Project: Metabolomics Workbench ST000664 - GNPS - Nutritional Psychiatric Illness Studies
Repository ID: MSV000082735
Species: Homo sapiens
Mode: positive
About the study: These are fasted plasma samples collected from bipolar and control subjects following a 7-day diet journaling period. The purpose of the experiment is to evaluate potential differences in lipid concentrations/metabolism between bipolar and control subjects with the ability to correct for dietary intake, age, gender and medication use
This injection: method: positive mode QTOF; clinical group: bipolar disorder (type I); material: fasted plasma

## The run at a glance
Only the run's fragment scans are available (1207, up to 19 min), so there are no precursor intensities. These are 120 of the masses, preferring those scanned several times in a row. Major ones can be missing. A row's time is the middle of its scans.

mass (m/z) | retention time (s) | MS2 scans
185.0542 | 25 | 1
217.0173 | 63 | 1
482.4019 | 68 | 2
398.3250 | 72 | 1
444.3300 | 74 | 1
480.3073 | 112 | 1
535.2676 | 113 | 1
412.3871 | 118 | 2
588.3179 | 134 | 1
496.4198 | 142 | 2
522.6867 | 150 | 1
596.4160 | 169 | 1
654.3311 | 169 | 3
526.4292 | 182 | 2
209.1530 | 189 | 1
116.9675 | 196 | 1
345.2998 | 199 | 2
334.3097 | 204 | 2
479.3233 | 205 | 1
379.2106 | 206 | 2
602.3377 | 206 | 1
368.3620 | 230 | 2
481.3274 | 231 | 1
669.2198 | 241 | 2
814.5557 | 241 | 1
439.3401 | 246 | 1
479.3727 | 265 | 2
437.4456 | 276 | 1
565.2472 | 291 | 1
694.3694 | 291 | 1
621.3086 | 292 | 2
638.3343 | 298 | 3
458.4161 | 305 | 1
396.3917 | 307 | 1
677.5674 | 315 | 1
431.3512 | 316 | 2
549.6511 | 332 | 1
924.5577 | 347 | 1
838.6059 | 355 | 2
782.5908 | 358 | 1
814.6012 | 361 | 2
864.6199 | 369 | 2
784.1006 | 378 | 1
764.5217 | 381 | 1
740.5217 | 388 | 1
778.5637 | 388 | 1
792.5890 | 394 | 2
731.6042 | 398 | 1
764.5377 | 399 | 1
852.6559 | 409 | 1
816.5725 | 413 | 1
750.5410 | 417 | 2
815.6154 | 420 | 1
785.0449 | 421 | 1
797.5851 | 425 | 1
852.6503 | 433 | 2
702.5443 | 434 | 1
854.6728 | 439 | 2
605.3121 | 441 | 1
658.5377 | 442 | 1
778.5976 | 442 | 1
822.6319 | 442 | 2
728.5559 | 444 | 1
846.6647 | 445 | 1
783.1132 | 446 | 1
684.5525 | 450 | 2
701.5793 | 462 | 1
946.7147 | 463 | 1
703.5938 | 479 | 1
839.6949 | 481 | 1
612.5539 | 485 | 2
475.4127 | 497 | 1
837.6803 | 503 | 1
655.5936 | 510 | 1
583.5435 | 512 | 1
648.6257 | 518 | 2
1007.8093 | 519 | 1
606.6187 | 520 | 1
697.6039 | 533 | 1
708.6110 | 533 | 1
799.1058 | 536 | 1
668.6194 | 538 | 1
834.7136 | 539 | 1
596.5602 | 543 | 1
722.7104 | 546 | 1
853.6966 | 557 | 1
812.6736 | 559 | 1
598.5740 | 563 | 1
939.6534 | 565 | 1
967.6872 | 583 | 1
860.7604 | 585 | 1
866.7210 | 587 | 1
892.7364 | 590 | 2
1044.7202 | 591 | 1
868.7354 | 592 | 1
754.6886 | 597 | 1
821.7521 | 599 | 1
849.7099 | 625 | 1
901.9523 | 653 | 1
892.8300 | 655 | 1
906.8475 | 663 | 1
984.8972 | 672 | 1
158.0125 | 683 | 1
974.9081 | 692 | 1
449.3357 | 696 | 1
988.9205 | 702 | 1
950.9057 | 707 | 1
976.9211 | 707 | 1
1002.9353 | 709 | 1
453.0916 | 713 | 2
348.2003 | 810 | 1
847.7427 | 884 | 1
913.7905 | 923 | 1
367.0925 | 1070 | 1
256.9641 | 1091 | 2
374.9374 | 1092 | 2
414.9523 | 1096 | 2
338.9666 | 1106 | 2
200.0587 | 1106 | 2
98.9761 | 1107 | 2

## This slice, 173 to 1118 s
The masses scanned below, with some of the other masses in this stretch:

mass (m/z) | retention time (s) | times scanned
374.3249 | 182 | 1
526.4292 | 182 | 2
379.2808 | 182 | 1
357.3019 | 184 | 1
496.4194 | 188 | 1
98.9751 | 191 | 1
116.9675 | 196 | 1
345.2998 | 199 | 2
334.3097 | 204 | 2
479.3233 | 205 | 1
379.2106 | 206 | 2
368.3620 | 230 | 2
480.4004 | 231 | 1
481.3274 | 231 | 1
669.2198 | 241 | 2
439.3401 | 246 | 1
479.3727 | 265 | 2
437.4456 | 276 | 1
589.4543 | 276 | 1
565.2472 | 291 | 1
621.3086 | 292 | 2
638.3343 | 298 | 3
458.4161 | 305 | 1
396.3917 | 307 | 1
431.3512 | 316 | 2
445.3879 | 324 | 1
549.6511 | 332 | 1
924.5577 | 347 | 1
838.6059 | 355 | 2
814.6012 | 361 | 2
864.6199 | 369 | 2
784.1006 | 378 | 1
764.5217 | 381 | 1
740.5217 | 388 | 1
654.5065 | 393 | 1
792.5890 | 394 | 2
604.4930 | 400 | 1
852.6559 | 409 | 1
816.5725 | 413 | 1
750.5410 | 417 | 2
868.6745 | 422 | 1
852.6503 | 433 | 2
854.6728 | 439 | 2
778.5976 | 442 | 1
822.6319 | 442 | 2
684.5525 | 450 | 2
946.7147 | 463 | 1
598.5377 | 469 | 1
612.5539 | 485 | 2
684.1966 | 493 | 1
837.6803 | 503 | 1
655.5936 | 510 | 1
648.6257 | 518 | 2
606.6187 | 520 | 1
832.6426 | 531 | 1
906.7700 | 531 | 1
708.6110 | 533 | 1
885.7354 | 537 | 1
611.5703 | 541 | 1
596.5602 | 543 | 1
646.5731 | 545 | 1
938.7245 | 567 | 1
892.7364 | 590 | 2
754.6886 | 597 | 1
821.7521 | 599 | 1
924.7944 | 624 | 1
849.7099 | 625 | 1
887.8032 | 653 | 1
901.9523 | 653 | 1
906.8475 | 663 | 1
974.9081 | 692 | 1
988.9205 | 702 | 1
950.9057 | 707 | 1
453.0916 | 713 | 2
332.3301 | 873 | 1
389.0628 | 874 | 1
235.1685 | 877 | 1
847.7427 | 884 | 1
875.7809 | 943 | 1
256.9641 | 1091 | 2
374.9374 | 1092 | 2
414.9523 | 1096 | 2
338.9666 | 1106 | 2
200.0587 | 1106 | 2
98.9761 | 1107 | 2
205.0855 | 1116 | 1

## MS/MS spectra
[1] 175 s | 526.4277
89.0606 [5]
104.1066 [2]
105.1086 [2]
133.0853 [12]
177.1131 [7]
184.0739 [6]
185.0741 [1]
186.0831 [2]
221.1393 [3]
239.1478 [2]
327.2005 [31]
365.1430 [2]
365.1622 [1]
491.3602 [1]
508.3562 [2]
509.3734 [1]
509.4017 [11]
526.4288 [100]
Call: Peaks explained: 327.2005 C14H31O8+, 239.1478 C10H23O6+. C27H60NO8+; most likely C27H56O8 as [M+NH4]+. No structure assigned. Class: Organooxygen compounds.

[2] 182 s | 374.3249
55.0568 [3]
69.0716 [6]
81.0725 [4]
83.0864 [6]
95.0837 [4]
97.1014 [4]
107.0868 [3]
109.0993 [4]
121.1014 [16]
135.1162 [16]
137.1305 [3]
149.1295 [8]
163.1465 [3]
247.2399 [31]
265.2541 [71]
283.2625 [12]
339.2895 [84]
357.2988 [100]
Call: Peaks explained: 357.2988 C21H41O4+, 339.2895 C21H39O3+. [M+NH4]+ of MG 18:1, C21H40O4.

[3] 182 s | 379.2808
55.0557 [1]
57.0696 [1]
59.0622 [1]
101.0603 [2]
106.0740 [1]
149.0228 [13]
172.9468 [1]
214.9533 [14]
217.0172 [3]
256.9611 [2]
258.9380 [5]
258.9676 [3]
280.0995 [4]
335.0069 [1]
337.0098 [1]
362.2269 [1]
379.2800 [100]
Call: Elutes with scan 2, and together they fit one molecule, C21H40O4, as [M+NH4]+ there and [M+Na]+ here. So this ion is probably C21H40NaO4+.

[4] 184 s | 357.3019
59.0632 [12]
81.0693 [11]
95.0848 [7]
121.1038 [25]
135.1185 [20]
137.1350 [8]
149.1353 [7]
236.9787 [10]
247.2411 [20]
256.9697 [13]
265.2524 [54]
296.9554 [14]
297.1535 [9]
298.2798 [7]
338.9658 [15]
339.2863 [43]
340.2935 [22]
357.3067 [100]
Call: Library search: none. No confident formula. Fragments with one fitting formula: 95.0848 C7H11+, 81.0693 C6H9+.

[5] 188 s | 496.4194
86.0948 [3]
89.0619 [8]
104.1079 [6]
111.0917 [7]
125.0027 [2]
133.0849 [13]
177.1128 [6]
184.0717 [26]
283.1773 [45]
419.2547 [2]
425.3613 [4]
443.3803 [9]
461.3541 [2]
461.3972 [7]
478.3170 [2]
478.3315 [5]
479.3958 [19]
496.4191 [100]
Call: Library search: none. No confident formula. Precursor loses NH3 to 479.3958. Fragments with one fitting formula: 111.0917 C6H11N2+, 104.1079 C5H14NO+.

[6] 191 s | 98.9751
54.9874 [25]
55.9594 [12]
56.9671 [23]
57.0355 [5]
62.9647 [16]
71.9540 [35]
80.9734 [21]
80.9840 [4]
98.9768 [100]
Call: Likely inorganic or metal-containing ion.

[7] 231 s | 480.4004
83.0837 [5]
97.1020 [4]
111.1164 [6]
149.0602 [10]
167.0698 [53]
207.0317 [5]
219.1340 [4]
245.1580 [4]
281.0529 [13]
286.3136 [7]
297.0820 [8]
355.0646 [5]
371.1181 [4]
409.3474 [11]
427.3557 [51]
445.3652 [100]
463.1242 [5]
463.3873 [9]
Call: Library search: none. No confident formula. Precursor loses H2O + NH3 to 445.3652. Fragments with one fitting formula: 111.1164 C8H15+.

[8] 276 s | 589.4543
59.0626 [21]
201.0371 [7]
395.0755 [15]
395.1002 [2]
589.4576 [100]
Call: Ion formula C35H61N2O5+; adduct and structure open. This ion alone may not settle the call.

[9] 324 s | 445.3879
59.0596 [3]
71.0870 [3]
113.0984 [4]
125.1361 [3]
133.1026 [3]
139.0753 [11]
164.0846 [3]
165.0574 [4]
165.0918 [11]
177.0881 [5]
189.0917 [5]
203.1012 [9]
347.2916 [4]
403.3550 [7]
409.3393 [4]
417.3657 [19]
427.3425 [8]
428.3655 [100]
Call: Tentative composition C27H49N4O+.

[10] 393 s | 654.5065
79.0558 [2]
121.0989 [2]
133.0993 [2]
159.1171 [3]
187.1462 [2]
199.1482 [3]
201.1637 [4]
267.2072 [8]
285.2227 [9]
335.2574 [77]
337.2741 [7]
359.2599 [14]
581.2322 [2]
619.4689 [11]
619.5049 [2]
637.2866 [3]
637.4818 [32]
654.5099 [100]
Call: Peaks explained: 637.4818 C41H65O5+, 359.2599 C23H35O3+, 337.2741 C21H37O3+, 335.2574 C21H35O3+, 285.2227 C20H29O+, 201.1637 C15H21+. C41H68NO5+; most likely C41H64O5 as [M+NH4]+. No structure assigned. Class: Glycerolipids.

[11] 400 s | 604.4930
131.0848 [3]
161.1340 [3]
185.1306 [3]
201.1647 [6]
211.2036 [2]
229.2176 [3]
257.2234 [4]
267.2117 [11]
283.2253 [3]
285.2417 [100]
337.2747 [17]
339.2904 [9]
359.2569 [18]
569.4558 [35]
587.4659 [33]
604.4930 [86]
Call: Assigned ions: 587.4659 C37H63O5+, 569.4558 C37H61O4+, 359.2569 C23H35O3+, 337.2747 C21H37O3+, 285.2417 C17H33O3+, 267.2117 C20H27+. Fragments are those of a diacylglycerol. Mass fits DG 14:0_20:5, C37H62O5, as [M+NH4]+.

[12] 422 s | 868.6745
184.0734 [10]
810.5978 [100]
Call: A weak lead: PC 40:0, C48H96NO8P, [M+Na]+.

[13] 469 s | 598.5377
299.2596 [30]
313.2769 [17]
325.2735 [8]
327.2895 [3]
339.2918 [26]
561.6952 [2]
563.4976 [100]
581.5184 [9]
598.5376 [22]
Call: Fragments: 339.2918 C21H39O3+, 325.2735 C20H37O3+, 299.2596 C18H35O3+. Ion formula C36H72NO5+; adduct and structure open.

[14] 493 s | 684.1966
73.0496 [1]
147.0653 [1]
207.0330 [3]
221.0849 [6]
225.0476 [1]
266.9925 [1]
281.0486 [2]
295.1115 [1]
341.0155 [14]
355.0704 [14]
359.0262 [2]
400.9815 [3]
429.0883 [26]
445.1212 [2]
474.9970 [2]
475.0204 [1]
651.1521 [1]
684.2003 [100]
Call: Likely siloxane background ion.

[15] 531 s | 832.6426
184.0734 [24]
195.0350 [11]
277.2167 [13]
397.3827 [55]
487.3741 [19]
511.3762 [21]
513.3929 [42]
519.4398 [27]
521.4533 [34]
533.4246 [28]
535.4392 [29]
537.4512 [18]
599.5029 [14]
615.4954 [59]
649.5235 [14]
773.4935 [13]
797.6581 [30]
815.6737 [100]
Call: Formula only (level 4): ion C53H86NO6+; adduct uncertain.

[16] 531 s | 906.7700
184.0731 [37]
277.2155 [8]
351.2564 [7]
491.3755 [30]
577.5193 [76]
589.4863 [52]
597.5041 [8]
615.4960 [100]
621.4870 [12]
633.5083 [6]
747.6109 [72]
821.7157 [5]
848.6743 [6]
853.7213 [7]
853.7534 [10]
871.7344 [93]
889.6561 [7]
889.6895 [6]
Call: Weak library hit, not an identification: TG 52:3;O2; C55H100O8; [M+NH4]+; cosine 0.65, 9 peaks. No confident formula. Precursor loses H2O + NH3 to 871.7344.

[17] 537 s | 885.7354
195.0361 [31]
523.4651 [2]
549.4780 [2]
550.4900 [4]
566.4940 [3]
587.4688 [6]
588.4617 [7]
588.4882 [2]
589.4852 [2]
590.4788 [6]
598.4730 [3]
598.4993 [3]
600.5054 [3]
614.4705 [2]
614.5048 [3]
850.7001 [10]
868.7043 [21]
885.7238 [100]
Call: Ion formula C55H98NO7+; adduct and structure open. What was isolated is the M+1 isotope of that ion.

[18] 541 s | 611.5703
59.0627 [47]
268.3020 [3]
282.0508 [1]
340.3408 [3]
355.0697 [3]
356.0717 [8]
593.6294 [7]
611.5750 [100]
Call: Tentative composition C37H75N2O4+. This ion alone may not settle the call.

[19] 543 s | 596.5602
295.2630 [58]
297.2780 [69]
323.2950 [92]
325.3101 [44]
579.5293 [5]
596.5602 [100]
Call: Fragment formulas: 323.2950 C21H39O2+, 297.2780 C19H37O2+. C37H74NO4+; most likely C37H70O4 as [M+NH4]+. No structure assigned. Class: Fatty Acyls.
Possible structures for C37H70O4 [M+NH4]+ (probability): 1-hexadecanoyloxypropan-2-yl (Z)-octadec-9-enoate, CCCCCCCCC=CCCCCCCCC(=O)OC(C)COC(=O)CCCCCCCCCCCCCCC 16%; [(2S)-2-hexadecanoyloxypropyl] (E)-octadec-9-enoate, CCCCCCCCC=CCCCCCCCC(=O)OCC(C)OC(=O)CCCCCCCCCCCCCCC 4%; not listed 80%

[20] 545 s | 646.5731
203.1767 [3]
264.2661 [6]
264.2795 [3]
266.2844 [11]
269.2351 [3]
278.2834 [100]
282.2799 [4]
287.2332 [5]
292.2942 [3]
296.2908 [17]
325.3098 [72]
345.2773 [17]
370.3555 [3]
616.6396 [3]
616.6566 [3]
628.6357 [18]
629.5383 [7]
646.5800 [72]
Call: Fragments: 325.3098 C21H41O2+, 287.2332 C18H32NaO+, 266.2844 C18H36N+, 264.2661 C16H35NNa+. A weak lead: Cer 39:1;O3, C39H77NO4, [M+Na]+.

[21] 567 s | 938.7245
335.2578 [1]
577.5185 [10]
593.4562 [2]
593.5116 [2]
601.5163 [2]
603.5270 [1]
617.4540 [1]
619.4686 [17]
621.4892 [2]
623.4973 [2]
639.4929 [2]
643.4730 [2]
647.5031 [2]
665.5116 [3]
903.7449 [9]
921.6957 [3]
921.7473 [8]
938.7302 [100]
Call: Assigned ions: 921.6957 C61H93O6+, 665.5116 C43H69O5+, 647.5031 C43H67O4+, 601.5163 C39H69O4+, 593.4562 C39H61O4+, 577.5185 C37H69O4+. [M+NH4]+ of TG 58:13, C61H92O6 (rule-based lipid annotation).

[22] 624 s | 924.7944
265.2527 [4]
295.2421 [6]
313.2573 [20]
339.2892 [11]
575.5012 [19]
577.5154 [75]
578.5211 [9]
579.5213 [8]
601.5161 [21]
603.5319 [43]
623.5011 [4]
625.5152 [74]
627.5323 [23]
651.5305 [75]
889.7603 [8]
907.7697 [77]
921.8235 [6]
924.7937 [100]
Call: Tentative composition C59H104NO6+. What was isolated is the M+2 isotope of that ion.

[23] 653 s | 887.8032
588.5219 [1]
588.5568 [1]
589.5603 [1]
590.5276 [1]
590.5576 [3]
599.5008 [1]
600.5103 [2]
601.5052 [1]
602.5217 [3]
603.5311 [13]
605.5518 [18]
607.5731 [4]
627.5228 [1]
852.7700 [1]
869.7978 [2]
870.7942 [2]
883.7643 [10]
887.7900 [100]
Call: Tentative composition C57H107O6+. This ion alone may not settle the call.

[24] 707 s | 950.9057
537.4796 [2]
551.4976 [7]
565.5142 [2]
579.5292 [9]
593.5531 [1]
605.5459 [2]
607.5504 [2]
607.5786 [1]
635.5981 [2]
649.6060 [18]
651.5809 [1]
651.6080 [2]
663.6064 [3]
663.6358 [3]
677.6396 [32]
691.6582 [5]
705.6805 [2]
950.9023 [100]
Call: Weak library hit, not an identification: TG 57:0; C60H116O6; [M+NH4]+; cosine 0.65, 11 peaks. No confident formula.

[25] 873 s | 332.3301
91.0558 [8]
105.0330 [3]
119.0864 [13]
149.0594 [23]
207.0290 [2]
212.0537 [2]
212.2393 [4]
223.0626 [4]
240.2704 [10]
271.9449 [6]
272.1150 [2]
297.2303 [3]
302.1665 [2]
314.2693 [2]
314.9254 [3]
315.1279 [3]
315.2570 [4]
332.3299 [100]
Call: Tentative composition C23H42N+. This spectrum alone may not be enough to confirm it.

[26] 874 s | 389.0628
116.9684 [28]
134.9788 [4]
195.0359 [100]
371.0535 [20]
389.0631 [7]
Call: Possibly a dimer of the ion at 195.0359. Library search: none. No confident formula. Precursor loses H2O to 371.0535.

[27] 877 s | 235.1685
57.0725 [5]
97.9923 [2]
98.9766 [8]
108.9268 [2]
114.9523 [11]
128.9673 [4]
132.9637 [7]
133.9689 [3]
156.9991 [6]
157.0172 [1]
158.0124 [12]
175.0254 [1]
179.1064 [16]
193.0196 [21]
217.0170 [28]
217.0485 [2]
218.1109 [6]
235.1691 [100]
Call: C15H23O2+; most likely C15H22O2 as [M+H]+. No structure assigned.

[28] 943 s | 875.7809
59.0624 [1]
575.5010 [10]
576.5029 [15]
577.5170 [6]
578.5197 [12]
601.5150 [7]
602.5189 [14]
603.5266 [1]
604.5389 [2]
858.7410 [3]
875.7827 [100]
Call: Tentative composition C55H104NO6+. What was isolated is the M+1 isotope of that ion.

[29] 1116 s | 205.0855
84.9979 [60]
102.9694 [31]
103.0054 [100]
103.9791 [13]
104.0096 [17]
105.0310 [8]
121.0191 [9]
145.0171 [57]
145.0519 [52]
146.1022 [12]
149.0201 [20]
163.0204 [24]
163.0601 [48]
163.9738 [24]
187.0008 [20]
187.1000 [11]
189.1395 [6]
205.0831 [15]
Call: Reads as calcium adduct ion (CaC6H17N2O3+).

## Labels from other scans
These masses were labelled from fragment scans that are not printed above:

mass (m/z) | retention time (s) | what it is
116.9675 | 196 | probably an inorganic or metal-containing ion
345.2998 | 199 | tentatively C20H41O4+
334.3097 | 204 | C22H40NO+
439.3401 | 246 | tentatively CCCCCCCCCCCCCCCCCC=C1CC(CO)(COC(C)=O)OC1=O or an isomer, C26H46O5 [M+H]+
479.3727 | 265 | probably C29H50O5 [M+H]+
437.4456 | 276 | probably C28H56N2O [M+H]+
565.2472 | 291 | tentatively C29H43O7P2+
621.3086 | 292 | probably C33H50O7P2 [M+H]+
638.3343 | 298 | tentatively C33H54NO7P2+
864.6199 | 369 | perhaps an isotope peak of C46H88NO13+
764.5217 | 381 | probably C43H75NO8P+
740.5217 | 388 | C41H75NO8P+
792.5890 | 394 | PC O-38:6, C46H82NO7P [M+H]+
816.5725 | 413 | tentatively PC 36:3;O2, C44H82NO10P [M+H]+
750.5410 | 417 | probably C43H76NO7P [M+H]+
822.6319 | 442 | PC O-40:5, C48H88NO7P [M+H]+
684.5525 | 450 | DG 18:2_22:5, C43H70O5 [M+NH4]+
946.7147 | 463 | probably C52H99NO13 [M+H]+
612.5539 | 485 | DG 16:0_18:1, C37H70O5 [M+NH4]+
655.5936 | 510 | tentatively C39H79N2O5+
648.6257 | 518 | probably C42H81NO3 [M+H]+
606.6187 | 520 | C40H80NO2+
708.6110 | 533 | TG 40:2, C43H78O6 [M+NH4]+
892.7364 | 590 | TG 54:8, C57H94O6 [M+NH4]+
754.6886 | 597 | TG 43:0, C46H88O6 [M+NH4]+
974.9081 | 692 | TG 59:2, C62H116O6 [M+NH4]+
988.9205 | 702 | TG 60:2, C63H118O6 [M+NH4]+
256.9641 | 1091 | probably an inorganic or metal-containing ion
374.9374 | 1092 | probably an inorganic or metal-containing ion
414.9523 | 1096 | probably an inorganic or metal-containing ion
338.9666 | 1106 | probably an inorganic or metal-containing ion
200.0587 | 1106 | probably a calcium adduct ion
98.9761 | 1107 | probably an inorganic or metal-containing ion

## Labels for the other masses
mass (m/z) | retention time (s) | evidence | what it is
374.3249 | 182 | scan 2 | MG 18:1, C21H40O4 [M+NH4]+
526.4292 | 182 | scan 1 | probably C27H56O8 [M+NH4]+
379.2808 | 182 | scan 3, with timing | probably [M+Na]+ of the molecule that gives 374.3249 (MG 18:1)
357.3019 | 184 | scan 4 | unlabelled
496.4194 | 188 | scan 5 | unlabelled
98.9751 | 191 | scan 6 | probably an inorganic or metal-containing ion
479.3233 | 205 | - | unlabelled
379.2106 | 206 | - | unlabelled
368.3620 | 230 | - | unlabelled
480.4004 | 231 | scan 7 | unlabelled
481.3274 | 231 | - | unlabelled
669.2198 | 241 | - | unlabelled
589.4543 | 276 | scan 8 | probably C35H61N2O5+
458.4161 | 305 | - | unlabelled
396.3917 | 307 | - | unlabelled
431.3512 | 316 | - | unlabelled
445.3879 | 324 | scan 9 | tentatively C27H49N4O+
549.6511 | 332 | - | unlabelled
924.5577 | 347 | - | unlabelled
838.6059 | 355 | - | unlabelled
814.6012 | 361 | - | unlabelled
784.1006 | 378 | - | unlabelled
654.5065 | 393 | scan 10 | probably C41H64O5 [M+NH4]+
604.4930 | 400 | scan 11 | DG 14:0_20:5, C37H62O5 [M+NH4]+
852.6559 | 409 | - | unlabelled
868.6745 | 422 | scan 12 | tentatively PC 40:0, C48H96NO8P [M+Na]+
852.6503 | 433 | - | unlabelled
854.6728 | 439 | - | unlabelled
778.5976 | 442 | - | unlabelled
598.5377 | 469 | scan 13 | probably C36H72NO5+
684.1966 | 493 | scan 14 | probably a siloxane background ion
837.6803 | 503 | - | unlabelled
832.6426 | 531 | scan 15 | C53H86NO6+
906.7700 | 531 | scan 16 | unlabelled
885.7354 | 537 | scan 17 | perhaps an isotope peak of C55H98NO7+
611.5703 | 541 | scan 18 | tentatively C37H75N2O4+
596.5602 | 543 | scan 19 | probably C37H70O4 [M+NH4]+
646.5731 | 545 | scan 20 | tentatively Cer 39:1;O3, C39H77NO4 [M+Na]+
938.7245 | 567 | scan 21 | TG 58:13, C61H92O6 [M+NH4]+
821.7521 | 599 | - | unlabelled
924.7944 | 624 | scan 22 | perhaps an isotope peak of C59H104NO6+
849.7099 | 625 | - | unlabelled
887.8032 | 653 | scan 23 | tentatively C57H107O6+
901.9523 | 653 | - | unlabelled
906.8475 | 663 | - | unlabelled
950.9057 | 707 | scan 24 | unlabelled
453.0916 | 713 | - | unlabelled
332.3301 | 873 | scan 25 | tentatively C23H42N+
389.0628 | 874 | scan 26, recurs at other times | unlabelled (perhaps background, or a peak's tail)
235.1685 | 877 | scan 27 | probably C15H22O2 [M+H]+
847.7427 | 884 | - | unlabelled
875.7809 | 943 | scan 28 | perhaps an isotope peak of C55H104NO6+
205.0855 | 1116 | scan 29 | probably a calcium adduct ion

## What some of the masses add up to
- At 182 s, 2 masses probably come from one molecule, MG 18:1 (C21H40O4): 374.3249 [M+NH4]+ and 379.2808 [M+Na]+.